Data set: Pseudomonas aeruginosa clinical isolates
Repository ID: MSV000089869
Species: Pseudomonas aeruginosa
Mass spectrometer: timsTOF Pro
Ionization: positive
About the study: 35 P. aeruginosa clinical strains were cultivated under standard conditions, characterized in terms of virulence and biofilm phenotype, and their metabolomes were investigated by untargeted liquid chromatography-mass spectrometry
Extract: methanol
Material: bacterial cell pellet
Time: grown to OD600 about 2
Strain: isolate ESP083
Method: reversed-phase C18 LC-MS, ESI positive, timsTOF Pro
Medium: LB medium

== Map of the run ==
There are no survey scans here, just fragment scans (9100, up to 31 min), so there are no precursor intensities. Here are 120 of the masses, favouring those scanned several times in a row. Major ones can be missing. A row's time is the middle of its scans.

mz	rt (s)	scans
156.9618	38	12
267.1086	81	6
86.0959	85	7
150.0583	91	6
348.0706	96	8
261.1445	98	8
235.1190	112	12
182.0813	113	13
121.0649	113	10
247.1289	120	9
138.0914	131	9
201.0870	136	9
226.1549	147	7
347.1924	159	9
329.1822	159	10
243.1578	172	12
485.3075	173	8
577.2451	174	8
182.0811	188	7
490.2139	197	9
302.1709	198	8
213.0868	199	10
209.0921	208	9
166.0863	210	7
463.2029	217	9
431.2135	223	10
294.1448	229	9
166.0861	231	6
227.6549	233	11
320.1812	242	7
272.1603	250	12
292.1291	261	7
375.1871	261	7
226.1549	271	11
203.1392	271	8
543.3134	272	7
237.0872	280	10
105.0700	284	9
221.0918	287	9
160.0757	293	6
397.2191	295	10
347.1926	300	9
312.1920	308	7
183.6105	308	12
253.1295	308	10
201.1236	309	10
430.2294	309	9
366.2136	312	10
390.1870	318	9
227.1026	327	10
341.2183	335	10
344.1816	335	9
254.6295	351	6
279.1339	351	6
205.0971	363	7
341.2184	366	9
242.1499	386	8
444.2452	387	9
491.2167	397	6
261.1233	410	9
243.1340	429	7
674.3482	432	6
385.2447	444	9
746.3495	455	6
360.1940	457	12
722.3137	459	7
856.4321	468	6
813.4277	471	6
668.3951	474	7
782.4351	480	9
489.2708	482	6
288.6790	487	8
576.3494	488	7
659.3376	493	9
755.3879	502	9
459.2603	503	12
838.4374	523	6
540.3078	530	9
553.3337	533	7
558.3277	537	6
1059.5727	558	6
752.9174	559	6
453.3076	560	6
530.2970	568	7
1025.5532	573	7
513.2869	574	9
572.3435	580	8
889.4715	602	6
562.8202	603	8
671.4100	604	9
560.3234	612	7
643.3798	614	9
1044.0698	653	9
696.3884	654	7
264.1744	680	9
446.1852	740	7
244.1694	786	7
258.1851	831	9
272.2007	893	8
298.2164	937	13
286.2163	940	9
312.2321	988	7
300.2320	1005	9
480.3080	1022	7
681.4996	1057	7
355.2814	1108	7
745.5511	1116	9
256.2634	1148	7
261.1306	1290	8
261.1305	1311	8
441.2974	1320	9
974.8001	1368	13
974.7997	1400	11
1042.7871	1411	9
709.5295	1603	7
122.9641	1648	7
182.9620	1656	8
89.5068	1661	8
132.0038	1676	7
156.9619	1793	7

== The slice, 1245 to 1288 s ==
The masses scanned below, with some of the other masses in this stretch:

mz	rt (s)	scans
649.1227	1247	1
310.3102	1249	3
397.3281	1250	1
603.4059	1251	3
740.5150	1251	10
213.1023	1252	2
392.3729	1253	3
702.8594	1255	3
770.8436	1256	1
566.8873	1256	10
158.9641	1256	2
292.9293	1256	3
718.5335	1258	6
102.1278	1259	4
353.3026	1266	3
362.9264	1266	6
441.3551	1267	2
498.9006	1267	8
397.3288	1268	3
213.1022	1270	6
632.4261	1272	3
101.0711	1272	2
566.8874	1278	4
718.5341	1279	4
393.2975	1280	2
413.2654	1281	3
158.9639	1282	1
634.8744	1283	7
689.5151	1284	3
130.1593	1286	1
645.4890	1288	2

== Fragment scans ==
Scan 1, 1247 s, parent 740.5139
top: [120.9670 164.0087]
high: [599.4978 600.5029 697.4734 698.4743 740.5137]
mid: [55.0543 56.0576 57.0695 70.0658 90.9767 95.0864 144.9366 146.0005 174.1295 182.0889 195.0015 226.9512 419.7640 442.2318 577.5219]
By mass alone: 57.0695 C4H9+, 55.0543 C4H7+. No formula scored well. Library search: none.

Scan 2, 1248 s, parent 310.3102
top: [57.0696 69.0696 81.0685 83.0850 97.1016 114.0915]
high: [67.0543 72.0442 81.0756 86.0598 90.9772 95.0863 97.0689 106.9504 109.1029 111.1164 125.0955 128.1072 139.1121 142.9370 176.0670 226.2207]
A weak lead: FA 20:1 amide, C20H39NO, [M+H]+.
Fragment ions:
139.1121 = C9H15O+ (C11H25N lost)
128.1072 = C7H14NO+ (C13H26 lost)
125.0955 = C8H13O+ (C12H27N lost)
114.0915 = C6H12NO+ (C14H28 lost)
111.1164 = C8H15+ (C12H25NO lost)
97.1016 = C7H13+
95.0863 = C7H11+
86.0598 = C4H8NO+
83.0850 = C6H11+
72.0442 = C3H6NO+
69.0696 = C5H9+
67.0543 = C5H7+
57.0696 = C4H9+

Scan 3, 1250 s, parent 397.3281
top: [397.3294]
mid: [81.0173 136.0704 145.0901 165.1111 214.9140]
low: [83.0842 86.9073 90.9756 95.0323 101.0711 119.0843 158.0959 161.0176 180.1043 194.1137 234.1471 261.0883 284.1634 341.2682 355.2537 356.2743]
Best ion formula, uncertain: C22H46NaO4+. Another ion of the same compound would help confirm this.

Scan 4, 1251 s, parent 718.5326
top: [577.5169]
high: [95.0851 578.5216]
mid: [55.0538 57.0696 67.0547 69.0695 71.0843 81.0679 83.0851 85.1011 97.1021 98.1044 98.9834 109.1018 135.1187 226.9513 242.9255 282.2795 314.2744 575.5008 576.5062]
By mass alone: 95.0851 C7H11+, 85.1011 C6H13+, 83.0851 C6H11+, 69.0695 C5H9+, 67.0547 C5H7+, 57.0696 C4H9+, 55.0538 C4H7+. No formula scored well. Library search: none.

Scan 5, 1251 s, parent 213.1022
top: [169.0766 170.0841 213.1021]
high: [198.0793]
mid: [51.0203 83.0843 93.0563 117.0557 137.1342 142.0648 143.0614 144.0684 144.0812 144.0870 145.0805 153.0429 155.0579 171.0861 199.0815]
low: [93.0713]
[M+H]+ of C13H12N2O; best candidate, uncertain: Harmine, COc1ccc2c(c1)[nH]c1c(C)nccc12. A better scan would help confirm this.
Fragment ions:
213.1021 = precursor
198.0793 = C12H10N2O+•
170.0841 = C11H10N2+•
169.0766 = C11H9N2+ (C2H4O lost)
144.0812 = C10H10N+ (C3H3NO lost)
144.0684 = C9H8N2+•
142.0648 = C10H8N+ (C3H5NO lost)
Possible structures for C13H12N2O [M+H]+ (probability):
Harmine, COc1ccc2c(c1)[nH]c1c(C)nccc12 0.63
4-Methoxy-1-methyl-9h-pyrido[3,4-b]indole, COc1cnc(C)c2[nH]c3ccccc3c12 0.11
6-Methoxyharman, COc1ccc2[nH]c3c(C)nccc3c2c1 0.07
something else 0.19

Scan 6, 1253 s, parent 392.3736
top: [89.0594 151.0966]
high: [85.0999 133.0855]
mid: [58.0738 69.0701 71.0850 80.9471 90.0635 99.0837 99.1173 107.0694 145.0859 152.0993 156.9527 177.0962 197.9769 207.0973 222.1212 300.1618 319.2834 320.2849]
[M+NH4]+ of C22H46O4; a weak lead is 1-[2-[2-(2-hexoxyethoxy)ethoxy]ethoxy]decane, CCCCCCCCCCOCCOCCOCCOCCCCCC or something close to it.
Fragment ions:
319.2834 = C18H39O4+ (C4H11N lost)
151.0966 = C6H15O4+
145.0859 = C7H13O3+
107.0694 = C4H11O3+
99.1173 = C7H15+
71.0850 = C5H11+
69.0701 = C5H9+

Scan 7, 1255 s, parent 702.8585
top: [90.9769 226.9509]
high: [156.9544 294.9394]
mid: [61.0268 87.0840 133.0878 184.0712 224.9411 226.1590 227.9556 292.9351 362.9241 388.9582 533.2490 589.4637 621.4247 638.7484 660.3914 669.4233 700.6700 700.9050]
Likely salt cluster ion. A better scan would help confirm this.

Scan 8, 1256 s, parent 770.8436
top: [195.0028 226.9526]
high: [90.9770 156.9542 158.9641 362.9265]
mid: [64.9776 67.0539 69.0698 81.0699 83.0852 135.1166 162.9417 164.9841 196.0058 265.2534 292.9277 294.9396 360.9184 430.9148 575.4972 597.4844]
By mass alone: 135.1166 C10H15+, 83.0852 C6H11+, 81.0699 C6H9+, 69.0698 C5H9+, 67.0539 C5H7+. No formula scored well. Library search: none.

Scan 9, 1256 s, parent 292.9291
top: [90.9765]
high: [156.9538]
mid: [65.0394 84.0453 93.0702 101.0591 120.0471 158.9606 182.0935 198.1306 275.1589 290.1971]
Likely inorganic or metal-containing ion.

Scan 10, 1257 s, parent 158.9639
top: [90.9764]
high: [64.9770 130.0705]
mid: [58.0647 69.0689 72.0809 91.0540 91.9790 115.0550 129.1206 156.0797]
Likely salt cluster ion.

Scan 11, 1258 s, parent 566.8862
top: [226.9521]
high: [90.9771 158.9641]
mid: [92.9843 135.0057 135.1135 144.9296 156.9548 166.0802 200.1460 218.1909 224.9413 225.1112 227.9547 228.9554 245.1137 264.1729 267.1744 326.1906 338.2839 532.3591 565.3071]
Likely salt cluster ion. A better scan would help confirm this.

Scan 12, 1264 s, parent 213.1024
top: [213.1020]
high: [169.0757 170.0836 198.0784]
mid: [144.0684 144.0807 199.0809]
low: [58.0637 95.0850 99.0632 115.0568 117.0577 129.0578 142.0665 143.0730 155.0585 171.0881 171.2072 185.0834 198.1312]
Harmine, C13H12N2O, [M+H]+, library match (level 2). SMILES COc1ccc2c(c1)[nH]c1c(C)nccc12.
Fragment ions:
213.1020 = precursor
198.0784 = C12H10N2O+•
170.0836 = C11H10N2+•
169.0757 = C11H9N2+ (C2H4O lost)
144.0807 = C10H10N+ (C3H3NO lost)

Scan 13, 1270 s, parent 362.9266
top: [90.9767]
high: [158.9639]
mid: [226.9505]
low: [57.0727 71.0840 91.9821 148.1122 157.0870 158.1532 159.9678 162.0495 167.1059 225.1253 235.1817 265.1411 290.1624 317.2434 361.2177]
Likely salt cluster ion.

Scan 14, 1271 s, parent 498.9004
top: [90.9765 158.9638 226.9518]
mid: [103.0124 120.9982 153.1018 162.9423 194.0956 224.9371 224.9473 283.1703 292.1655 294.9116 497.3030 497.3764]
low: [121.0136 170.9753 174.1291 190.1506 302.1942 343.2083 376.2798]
Likely salt cluster ion.

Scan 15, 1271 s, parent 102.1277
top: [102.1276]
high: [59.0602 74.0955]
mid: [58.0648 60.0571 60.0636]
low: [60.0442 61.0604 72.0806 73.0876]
Composition C6H16N+; not identified further.

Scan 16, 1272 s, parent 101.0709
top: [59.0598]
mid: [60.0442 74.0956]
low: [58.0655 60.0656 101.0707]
Ion C4H9N2O+, likely [M+H]+ of C4H8N2O; structure open. Class: Carboxylic acids and derivatives.
Fragment ions:
101.0707 = precursor
60.0442 = C2H6NO+ (C2H3N lost)
59.0598 = C2H7N2+ (C2H2O lost)
Possible structures for C4H8N2O [M+H]+ (probability):
N-(1-aminoethylidene)acetamide, CC(=O)N=C(C)N 0.20
N-(methyliminomethyl)acetamide, CN=CNC(C)=O 0.05
something else 0.75

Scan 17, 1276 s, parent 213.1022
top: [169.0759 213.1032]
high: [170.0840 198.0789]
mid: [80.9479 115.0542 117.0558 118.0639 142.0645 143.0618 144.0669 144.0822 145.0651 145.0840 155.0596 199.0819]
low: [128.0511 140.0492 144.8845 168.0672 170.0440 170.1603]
[M+H]+ of C13H12N2O, probably Harmine, COc1ccc2c(c1)[nH]c1c(C)nccc12. Class: Harmala alkaloids.
Fragment ions:
213.1032 = precursor
198.0789 = C12H10N2O+•
170.0840 = C11H10N2+•
169.0759 = C11H9N2+ (C2H4O lost)
155.0596 = C10H7N2+ (C3H6O lost)
145.0651 = C10H9O+ (C3H4N2 lost)
142.0645 = C10H8N+ (C3H5NO lost)
140.0492 = C10H6N+ (C3H7NO lost)
115.0542 = C9H7+ (C4H6N2O lost)
Possible structures for C13H12N2O [M+H]+ (probability):
Harmine, COc1ccc2c(c1)[nH]c1c(C)nccc12 0.85
something else 0.15

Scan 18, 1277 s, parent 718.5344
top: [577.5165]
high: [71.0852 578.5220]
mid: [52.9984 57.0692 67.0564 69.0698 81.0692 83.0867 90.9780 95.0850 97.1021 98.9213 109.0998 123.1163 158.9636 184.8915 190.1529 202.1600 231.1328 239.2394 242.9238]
PE 34:1, C39H76NO8P, [M+H]+; phosphatidylethanolamine by its class-specific fragments.
Fragment ions:
202.1600 = C14H20N+
123.1163 = C9H15+
97.1021 = C7H13+
95.0850 = C7H11+
81.0692 = C6H9+
71.0852 = C5H11+
69.0698 = C5H9+
57.0692 = C4H9+

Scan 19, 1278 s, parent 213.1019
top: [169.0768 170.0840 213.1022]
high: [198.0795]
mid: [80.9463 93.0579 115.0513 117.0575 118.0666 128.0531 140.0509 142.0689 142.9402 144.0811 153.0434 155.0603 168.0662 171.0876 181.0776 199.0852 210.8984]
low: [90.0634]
[M+H]+ of Harmine (C13H12N2O); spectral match. [nH]1c2cc(OC)ccc2c2ccnc(C)c12.
Fragment ions:
213.1022 = precursor
198.0795 = C12H10N2O+•
170.0840 = C11H10N2+•
169.0768 = C11H9N2+ (C2H4O lost)
155.0603 = C10H7N2+ (C3H6O lost)
144.0811 = C10H10N+ (C3H3NO lost)

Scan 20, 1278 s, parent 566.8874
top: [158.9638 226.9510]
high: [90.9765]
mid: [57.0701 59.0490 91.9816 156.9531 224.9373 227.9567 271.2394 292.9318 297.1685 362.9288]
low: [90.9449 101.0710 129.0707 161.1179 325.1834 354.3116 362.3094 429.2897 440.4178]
Likely salt cluster ion.

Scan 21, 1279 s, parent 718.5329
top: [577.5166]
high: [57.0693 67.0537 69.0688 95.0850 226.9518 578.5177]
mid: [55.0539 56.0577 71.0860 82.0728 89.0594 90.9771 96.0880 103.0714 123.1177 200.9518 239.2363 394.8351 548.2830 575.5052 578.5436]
By mass alone: 95.0850 C7H11+, 89.0594 C4H9O2+, 71.0860 C5H11+, 67.0537 C5H7+, 57.0693 C4H9+, 55.0539 C4H7+. No formula scored well. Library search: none.

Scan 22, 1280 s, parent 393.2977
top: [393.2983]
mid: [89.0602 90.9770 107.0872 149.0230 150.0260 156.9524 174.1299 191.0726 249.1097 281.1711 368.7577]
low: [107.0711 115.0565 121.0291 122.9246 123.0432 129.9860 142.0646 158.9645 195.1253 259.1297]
Best ion formula, uncertain: C22H42NaO4+. A better scan would help confirm this.

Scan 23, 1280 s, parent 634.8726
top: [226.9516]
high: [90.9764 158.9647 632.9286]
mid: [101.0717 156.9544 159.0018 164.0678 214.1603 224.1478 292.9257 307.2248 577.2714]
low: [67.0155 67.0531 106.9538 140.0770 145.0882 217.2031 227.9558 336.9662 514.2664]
Likely salt cluster ion.

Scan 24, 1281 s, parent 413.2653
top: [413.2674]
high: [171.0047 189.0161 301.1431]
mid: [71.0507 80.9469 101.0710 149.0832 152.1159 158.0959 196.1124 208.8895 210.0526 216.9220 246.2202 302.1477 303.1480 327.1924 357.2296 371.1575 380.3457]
[M+Na]+ of C24H38O4; a weak lead is Diisooctyl phthalate, CC(C)CCCCCOC(=O)c1ccccc1C(=O)OCCCCCC(C)C or something close to it.

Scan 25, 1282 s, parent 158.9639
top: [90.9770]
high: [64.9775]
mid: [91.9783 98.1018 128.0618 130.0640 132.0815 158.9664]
Likely salt cluster ion. A better scan would help confirm this.

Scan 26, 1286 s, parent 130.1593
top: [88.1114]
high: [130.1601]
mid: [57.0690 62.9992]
Composition C8H20N+; not identified further. Class: Organonitrogen compounds.
Fragment ions:
130.1601 = precursor
88.1114 = C5H14N+ (C3H6 lost)
57.0690 = C4H9+ (C4H11N lost)

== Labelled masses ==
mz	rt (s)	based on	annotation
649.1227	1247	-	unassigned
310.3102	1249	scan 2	tentatively FA 20:1 amide, C20H39NO [M+H]+
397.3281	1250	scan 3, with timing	probably [M+Na]+ of the molecule that gives 392.3729 (tentatively 1-[2-[2-(2-hexoxyethoxy)ethoxy]ethoxy]decane or an isomer), usually a lab contaminant
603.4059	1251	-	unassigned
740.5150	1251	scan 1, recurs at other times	unassigned (perhaps background, or a peak's tail)
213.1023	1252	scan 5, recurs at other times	tentatively Harmine, C13H12N2O [M+H]+ (perhaps background, or a peak's tail)
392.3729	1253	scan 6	tentatively 1-[2-[2-(2-hexoxyethoxy)ethoxy]ethoxy]decane or an isomer, C22H46O4 [M+NH4]+, usually a lab contaminant
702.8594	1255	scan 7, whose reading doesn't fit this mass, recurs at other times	unassigned (perhaps background, or a peak's tail)
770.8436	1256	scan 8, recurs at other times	unassigned (perhaps background, or a peak's tail)
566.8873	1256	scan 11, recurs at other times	probably a salt cluster ion (perhaps background, or a peak's tail)
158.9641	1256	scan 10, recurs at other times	probably a salt cluster ion (perhaps background, or a peak's tail)
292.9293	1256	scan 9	probably an inorganic or metal-containing ion
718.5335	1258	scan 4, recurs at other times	unassigned (perhaps background, or a peak's tail)
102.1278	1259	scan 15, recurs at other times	probably C6H16N+ (perhaps background, or a peak's tail)
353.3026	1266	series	likely an ethoxylated polymer, in a series with steps of C2H4O
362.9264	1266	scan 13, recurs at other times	probably a salt cluster ion (perhaps background, or a peak's tail)
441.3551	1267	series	likely an ethoxylated polymer, in a series with steps of C2H4O
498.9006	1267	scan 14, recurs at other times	probably a salt cluster ion (perhaps background, or a peak's tail)
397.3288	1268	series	likely an ethoxylated polymer, in a series with steps of C2H4O
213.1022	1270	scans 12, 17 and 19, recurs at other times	putatively Harmine, C13H12N2O [M+H]+ (perhaps background, or a peak's tail)
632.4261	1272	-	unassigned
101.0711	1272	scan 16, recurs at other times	probably C4H8N2O [M+H]+ (perhaps background, or a peak's tail)
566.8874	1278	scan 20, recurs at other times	probably a salt cluster ion (perhaps background, or a peak's tail)
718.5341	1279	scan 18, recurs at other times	PE 34:1, C39H76NO8P [M+H]+ (perhaps background, or a peak's tail)
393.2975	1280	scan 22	tentatively C22H42NaO4+
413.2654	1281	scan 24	tentatively Diisooctyl phthalate or an isomer, C24H38O4 [M+Na]+, usually a lab contaminant
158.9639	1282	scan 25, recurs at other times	probably a salt cluster ion (perhaps background, or a peak's tail)
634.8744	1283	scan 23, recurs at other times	probably a salt cluster ion (perhaps background, or a peak's tail)
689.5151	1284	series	likely an ethoxylated polymer, in a series with steps of C2H4O
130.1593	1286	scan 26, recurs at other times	C8H20N+ (perhaps background, or a peak's tail)
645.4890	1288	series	likely an ethoxylated polymer, in a series with steps of C2H4O

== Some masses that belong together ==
- At 1253 s, 2 masses probably come from one molecule, tentatively 1-[2-[2-(2-hexoxyethoxy)ethoxy]ethoxy]decane or an isomer (C22H46O4), usually a lab contaminant: 392.3729 [M+NH4]+ and 397.3281 [M+Na]+.